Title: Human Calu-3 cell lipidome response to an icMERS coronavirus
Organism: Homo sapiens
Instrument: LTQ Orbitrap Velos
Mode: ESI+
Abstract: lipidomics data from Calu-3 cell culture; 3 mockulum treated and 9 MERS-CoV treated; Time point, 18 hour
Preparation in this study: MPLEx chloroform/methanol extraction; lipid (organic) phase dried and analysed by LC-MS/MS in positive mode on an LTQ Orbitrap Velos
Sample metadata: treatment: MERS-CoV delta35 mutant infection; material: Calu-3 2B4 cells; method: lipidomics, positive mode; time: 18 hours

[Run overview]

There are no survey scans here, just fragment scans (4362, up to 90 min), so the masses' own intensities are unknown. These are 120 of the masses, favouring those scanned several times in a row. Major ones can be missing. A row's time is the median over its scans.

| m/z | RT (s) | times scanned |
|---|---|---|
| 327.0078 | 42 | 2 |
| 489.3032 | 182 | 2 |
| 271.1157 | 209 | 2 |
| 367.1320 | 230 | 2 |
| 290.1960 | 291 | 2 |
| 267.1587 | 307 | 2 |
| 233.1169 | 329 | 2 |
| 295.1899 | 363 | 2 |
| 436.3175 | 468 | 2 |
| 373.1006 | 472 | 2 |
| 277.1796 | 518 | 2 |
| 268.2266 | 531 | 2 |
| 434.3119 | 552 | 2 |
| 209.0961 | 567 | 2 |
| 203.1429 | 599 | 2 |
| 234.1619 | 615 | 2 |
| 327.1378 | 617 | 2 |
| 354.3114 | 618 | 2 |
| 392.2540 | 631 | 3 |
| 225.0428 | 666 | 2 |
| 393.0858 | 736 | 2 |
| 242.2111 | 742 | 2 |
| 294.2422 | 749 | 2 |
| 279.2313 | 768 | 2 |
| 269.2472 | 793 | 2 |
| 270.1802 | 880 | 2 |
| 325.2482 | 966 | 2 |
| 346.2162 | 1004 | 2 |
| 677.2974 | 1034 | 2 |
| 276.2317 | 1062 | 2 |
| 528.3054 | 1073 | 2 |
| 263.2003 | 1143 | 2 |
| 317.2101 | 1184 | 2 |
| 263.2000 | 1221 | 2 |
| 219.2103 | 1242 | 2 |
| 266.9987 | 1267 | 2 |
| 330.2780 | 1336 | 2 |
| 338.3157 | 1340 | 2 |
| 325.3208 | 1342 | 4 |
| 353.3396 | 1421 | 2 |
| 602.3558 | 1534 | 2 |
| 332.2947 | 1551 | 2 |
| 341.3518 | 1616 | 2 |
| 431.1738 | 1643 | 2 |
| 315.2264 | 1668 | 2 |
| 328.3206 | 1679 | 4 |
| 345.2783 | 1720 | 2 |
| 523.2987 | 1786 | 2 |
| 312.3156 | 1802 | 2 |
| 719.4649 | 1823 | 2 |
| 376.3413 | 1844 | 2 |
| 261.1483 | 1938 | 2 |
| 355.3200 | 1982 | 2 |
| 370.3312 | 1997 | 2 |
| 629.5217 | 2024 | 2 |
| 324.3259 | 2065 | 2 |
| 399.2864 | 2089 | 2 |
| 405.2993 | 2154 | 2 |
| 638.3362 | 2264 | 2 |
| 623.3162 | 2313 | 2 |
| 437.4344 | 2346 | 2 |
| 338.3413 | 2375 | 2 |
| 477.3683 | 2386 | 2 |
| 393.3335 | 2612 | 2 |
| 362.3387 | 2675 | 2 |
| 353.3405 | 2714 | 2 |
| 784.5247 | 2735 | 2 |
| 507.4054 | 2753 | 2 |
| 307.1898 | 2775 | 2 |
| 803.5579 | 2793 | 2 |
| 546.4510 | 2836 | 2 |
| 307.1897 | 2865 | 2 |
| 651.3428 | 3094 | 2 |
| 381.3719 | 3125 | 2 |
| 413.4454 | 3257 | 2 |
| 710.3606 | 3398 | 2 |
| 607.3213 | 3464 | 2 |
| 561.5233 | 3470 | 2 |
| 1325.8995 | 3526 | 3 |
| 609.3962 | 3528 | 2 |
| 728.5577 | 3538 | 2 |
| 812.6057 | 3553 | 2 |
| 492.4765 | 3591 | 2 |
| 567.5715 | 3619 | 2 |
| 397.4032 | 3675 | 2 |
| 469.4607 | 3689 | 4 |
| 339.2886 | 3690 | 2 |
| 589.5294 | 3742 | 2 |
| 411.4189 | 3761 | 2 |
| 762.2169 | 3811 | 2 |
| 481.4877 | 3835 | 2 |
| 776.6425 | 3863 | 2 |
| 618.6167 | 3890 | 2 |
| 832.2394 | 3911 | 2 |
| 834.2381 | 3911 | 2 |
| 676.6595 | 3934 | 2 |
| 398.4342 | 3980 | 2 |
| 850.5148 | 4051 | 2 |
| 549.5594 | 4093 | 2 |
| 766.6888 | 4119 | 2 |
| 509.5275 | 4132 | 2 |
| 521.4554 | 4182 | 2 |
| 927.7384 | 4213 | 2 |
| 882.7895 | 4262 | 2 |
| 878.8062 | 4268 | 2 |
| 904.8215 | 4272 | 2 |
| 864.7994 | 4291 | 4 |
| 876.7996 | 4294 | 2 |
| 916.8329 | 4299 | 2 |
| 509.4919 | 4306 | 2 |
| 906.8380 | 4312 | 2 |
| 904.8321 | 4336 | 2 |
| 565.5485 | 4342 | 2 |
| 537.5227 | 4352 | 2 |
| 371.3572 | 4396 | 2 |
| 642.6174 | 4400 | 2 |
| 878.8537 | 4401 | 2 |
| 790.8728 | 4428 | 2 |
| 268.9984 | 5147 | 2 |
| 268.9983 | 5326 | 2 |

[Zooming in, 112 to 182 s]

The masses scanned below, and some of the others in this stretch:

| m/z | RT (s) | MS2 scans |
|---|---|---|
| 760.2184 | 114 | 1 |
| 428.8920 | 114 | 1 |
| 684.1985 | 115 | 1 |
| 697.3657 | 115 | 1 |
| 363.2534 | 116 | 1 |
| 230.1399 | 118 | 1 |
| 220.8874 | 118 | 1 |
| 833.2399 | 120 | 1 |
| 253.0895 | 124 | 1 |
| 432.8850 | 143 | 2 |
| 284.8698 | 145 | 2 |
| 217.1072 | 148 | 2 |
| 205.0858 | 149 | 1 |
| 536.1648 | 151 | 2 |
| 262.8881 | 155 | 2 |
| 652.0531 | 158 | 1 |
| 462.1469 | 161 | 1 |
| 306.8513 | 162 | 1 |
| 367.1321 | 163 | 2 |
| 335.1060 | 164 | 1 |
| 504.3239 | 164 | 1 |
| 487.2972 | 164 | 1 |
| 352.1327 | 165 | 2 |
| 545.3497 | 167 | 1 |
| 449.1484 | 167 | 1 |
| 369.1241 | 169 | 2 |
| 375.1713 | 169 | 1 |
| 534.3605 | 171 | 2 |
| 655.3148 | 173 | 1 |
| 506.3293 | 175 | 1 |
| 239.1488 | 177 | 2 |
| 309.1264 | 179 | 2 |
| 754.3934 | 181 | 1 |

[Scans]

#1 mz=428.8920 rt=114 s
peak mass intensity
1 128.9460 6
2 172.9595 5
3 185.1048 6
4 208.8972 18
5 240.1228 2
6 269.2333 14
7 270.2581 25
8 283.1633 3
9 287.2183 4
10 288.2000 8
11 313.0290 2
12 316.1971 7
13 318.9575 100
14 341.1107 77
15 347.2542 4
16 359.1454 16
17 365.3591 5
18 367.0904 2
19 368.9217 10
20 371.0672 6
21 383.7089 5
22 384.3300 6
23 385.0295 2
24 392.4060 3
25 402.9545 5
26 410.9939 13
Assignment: Ion formula probably C16H8BrCl2O5+. Some main peaks are unassigned, so the spectrum may be mixed.

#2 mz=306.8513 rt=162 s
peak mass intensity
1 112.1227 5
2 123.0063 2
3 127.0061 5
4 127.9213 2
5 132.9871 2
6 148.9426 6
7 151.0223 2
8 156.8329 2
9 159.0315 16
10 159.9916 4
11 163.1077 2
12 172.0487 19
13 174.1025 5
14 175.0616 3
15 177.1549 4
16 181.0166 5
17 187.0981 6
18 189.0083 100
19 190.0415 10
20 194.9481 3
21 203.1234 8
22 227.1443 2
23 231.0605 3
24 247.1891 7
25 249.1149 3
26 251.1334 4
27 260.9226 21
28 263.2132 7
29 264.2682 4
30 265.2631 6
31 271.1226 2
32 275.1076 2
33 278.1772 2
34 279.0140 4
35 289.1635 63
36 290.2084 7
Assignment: Likely inorganic or metal-containing ion. A better scan would help confirm this.

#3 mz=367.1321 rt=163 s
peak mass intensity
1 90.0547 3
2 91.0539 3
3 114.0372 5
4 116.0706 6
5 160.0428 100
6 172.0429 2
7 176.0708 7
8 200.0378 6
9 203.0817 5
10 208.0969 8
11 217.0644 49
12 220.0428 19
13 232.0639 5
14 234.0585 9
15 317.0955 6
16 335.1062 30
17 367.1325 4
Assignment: Likely COC(=O)C(NC(=O)Cc1ccccc1)C1NC(C(=O)O)C(C)(C)S1 (C17H22N2O5S, [M+H]+). Class: Carboxylic acids and derivatives.
Chance of each structure for C17H22N2O5S [M+H]+: COC(=O)C(NC(=O)Cc1ccccc1)C1NC(C(=O)O)C(C)(C)S1: 72%; something else: 28%
Annotated peaks: 114.0372 C5H8NS+; 116.0706 C5H10NO2+; 160.0428 C6H10NO2S+ (piece *C1NC(C(=O)O)C(C)(C)S1); 176.0708 C10H10NO2+; 200.0378 C8H10NO3S+; 203.0817 C11H11N2O2+; 208.0969 C11H14NO3+ (piece *C(NC(=O)Cc1ccccc1)C(=O)OC); 220.0428 C11H10NO2S+; 232.0639 C9H14NO4S+ (piece *C(C(=O)OC)C1NC(C(=O)O)C(C)(C)S1); 234.0585 C12H12NO2S+; 317.0955 C16H17N2O3S+; 335.1062 C16H19N2O4S+ (loss of CH4O); 367.1325 precursor

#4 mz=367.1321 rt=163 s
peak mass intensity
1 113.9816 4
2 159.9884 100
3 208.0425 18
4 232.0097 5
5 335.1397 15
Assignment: Composition C17H23N2O5S+; not identified further. A better scan would help confirm this. Some main peaks are unassigned, so the spectrum may be mixed.

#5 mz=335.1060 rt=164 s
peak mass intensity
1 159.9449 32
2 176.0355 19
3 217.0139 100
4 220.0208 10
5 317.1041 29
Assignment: Ion formula probably C16H19N2O4S+. A better scan would help confirm this. Some main peaks are unassigned, so the spectrum may be mixed.

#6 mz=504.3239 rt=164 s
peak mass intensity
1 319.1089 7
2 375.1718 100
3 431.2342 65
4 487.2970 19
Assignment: Ion formula probably C29H47NO4P+.
Chance of each structure for C29H43O4P [M+NH4]+: CC(C)(C)c1cc2c(c(C(C)(C)C)c1)OP(=O)(O)Oc1c(cc(C(C)(C)C)cc1C(C)(C)C)C2: 47%; something else: 53%
Annotated peaks: 319.1089 C17H20O4P+; 375.1718 C21H28O4P+; 431.2342 C25H36O4P+ (loss of C4H11N); 487.2970 C29H44O4P+ (loss of NH3)

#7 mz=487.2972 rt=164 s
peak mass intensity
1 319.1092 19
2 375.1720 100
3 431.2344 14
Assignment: [M+H]+ of C29H43O4P; best candidate, uncertain: CC(C)(C)c1cc2c(c(C(C)(C)C)c1)OP(=O)(O)Oc1c(cc(C(C)(C)C)cc1C(C)(C)C)C2.
Chance of each structure for C29H43O4P [M+H]+: CC(C)(C)c1cc2c(c(C(C)(C)C)c1)OP(=O)(O)Oc1c(cc(C(C)(C)C)cc1C(C)(C)C)C2: 54%; CC(C)(C)c1ccc2c(C(C)(C)C)c1Cc1c(C(C)(C)C)ccc(c1C(C)(C)C)OP(=O)(O)O2: 4%; COP1(=O)Oc2c(cc(C(C)(C)C)cc2C(C)(C)C)-c2cc(C(C)(C)C)cc(C(C)(C)C)c2O1: 4%; CC(C)(C)c1cc2c(c(C(C)(C)C)c1)Cc1c(cc(C(C)(C)C)cc1C(C)(C)C)OP(=O)(O)O2: 4%; something else: 34%
Annotated peaks: 319.1092 C17H20O4P+; 375.1720 C21H28O4P+; 431.2344 C25H36O4P+ (loss of C4H8)

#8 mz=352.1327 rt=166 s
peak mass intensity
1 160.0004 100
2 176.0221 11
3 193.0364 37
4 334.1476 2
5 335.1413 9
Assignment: Composition C16H22N3O4S+; not identified further. A better scan would help confirm this. Some main peaks are unassigned, so the spectrum may be mixed.

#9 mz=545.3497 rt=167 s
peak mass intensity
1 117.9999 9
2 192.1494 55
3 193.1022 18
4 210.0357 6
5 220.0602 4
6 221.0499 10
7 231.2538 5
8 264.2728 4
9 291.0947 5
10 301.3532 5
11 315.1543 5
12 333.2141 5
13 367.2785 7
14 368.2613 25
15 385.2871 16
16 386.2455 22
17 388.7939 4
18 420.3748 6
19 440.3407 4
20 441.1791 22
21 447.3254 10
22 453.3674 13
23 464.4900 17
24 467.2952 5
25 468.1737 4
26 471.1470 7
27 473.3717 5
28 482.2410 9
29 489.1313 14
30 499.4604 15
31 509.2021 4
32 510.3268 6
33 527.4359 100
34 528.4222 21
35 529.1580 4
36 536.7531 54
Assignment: Ion formula probably C31H50N2O4P+. Another ion of the same compound would help confirm this. Some main peaks are unassigned, so the spectrum may be mixed.

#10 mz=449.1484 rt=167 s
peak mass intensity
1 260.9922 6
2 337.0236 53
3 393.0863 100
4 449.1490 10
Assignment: Ion formula probably C19H31O8P2+. A better scan would help confirm this.
Chance of each structure for C19H30O8P2 [M+H]+: CC(C)(C)c1ccc(OP2(=O)OCC3(COP(=O)(O)OC3)CO2)c(C(C)(C)C)c1: 32%; something else: 68%
Annotated peaks: 260.9922 C5H11O8P2+; 337.0236 C11H15O8P2+; 393.0863 C15H23O8P2+ (loss of C4H8); 449.1490 precursor

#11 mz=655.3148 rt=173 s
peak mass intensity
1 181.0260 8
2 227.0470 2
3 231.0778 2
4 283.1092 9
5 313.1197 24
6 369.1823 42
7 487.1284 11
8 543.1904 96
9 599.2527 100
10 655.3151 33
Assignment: Precursor loses C4H8 to 599.2527. Ranked ion formulas (unconfirmed): C33H53O9P2+, score 0.30; C38H49NaO6P+, score 0.08. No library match.

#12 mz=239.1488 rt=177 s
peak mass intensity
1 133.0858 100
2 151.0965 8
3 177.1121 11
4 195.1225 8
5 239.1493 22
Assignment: [M+H]+ of C10H22O6; best candidate, uncertain: pentaethylene glycol, OCCOCCOCCOCCOCCO.
Chance of each structure for C10H22O6 [M+H]+: pentaethylene glycol, OCCOCCOCCOCCOCCO: 68%; something else: 32%
Annotated peaks: 133.0858 C6H13O3+; 151.0965 C6H15O4+ (loss of C4H8O2); 177.1121 C8H17O4+ (loss of C2H6O2); 195.1225 C8H19O5+ (loss of C2H4O); 239.1493 precursor

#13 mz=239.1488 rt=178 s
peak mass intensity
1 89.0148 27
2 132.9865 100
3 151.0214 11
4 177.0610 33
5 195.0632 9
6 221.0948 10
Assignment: Composition C10H23O6+; not identified further. A better scan would help confirm this. Some main peaks are unassigned, so the spectrum may be mixed.

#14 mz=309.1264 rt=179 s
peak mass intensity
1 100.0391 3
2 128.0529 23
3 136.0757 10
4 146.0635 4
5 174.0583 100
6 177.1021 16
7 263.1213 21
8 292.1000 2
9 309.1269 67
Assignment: Likely benzylpenilloic acid, CC1(C)SC(CNC(=O)Cc2ccccc2)NC1C(=O)O (C15H20N2O3S, [M+H]+).
Chance of each structure for C15H20N2O3S [M+H]+: benzylpenilloic acid, CC1(C)SC(CNC(=O)Cc2ccccc2)NC1C(=O)O: 78%; something else: 22%
Annotated peaks: 128.0529 C6H10NS+; 136.0757 C8H10NO+ (piece *NC(=O)Cc1ccccc1); 146.0635 C6H12NOS+; 174.0583 C7H12NO2S+ (piece *CC1NC(C(=O)O)C(C)(C)S1); 177.1021 C10H13N2O+; 263.1213 C14H19N2OS+ (loss of CH2O2); 309.1269 precursor

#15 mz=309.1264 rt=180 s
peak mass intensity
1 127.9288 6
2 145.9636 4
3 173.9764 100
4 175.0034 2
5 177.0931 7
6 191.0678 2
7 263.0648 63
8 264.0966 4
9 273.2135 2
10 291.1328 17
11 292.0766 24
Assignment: Composition C15H21N2O3S+; not identified further. A better scan would help confirm this. Some main peaks are unassigned, so the spectrum may be mixed.

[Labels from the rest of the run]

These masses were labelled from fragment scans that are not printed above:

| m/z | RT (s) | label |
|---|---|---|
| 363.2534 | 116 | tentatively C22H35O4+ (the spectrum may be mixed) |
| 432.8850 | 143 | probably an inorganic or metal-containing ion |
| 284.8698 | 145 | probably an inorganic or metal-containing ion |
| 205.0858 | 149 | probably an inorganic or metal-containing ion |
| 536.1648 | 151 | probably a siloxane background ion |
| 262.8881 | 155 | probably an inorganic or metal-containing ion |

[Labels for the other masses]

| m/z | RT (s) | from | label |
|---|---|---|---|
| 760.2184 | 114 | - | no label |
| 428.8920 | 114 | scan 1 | tentatively C16H8BrCl2O5+ (the spectrum may be mixed) |
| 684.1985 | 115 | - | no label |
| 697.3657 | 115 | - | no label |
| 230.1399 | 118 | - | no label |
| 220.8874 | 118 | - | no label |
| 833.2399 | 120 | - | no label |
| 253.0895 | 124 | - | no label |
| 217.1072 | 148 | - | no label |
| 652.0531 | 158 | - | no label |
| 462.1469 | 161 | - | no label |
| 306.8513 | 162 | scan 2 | probably an inorganic or metal-containing ion |
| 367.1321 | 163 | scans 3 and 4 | likely COC(=O)C(NC(=O)Cc1ccccc1)C1NC(C(=O)O)C(C)(C)S1, C17H22N2O5S [M+H]+ |
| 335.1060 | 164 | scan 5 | tentatively C16H19N2O4S+ (the spectrum may be mixed) |
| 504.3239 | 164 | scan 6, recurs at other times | tentatively C29H47NO4P+ (perhaps background, or a peak's tail) |
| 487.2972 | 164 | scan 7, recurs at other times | tentatively CC(C)(C)c1cc2c(c(C(C)(C)C)c1)OP(=O)(O)Oc1c(cc(C(C)(C)C)cc1C(C)(C)C)C2, C29H43O4P [M+H]+, usually a lab contaminant (perhaps background, or a peak's tail) |
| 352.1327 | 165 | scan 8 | probably C16H22N3O4S+ (the spectrum may be mixed) |
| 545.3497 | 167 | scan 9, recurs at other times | tentatively C31H50N2O4P+ (the spectrum may be mixed) (perhaps background, or a peak's tail) |
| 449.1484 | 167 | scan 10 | tentatively C19H31O8P2+ |
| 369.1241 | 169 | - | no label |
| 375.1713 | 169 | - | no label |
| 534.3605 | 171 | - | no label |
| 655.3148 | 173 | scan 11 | no label |
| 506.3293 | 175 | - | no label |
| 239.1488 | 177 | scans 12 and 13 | tentatively pentaethylene glycol, C10H22O6 [M+H]+, usually a lab contaminant |
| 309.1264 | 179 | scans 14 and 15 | likely benzylpenilloic acid, C15H20N2O3S [M+H]+ |
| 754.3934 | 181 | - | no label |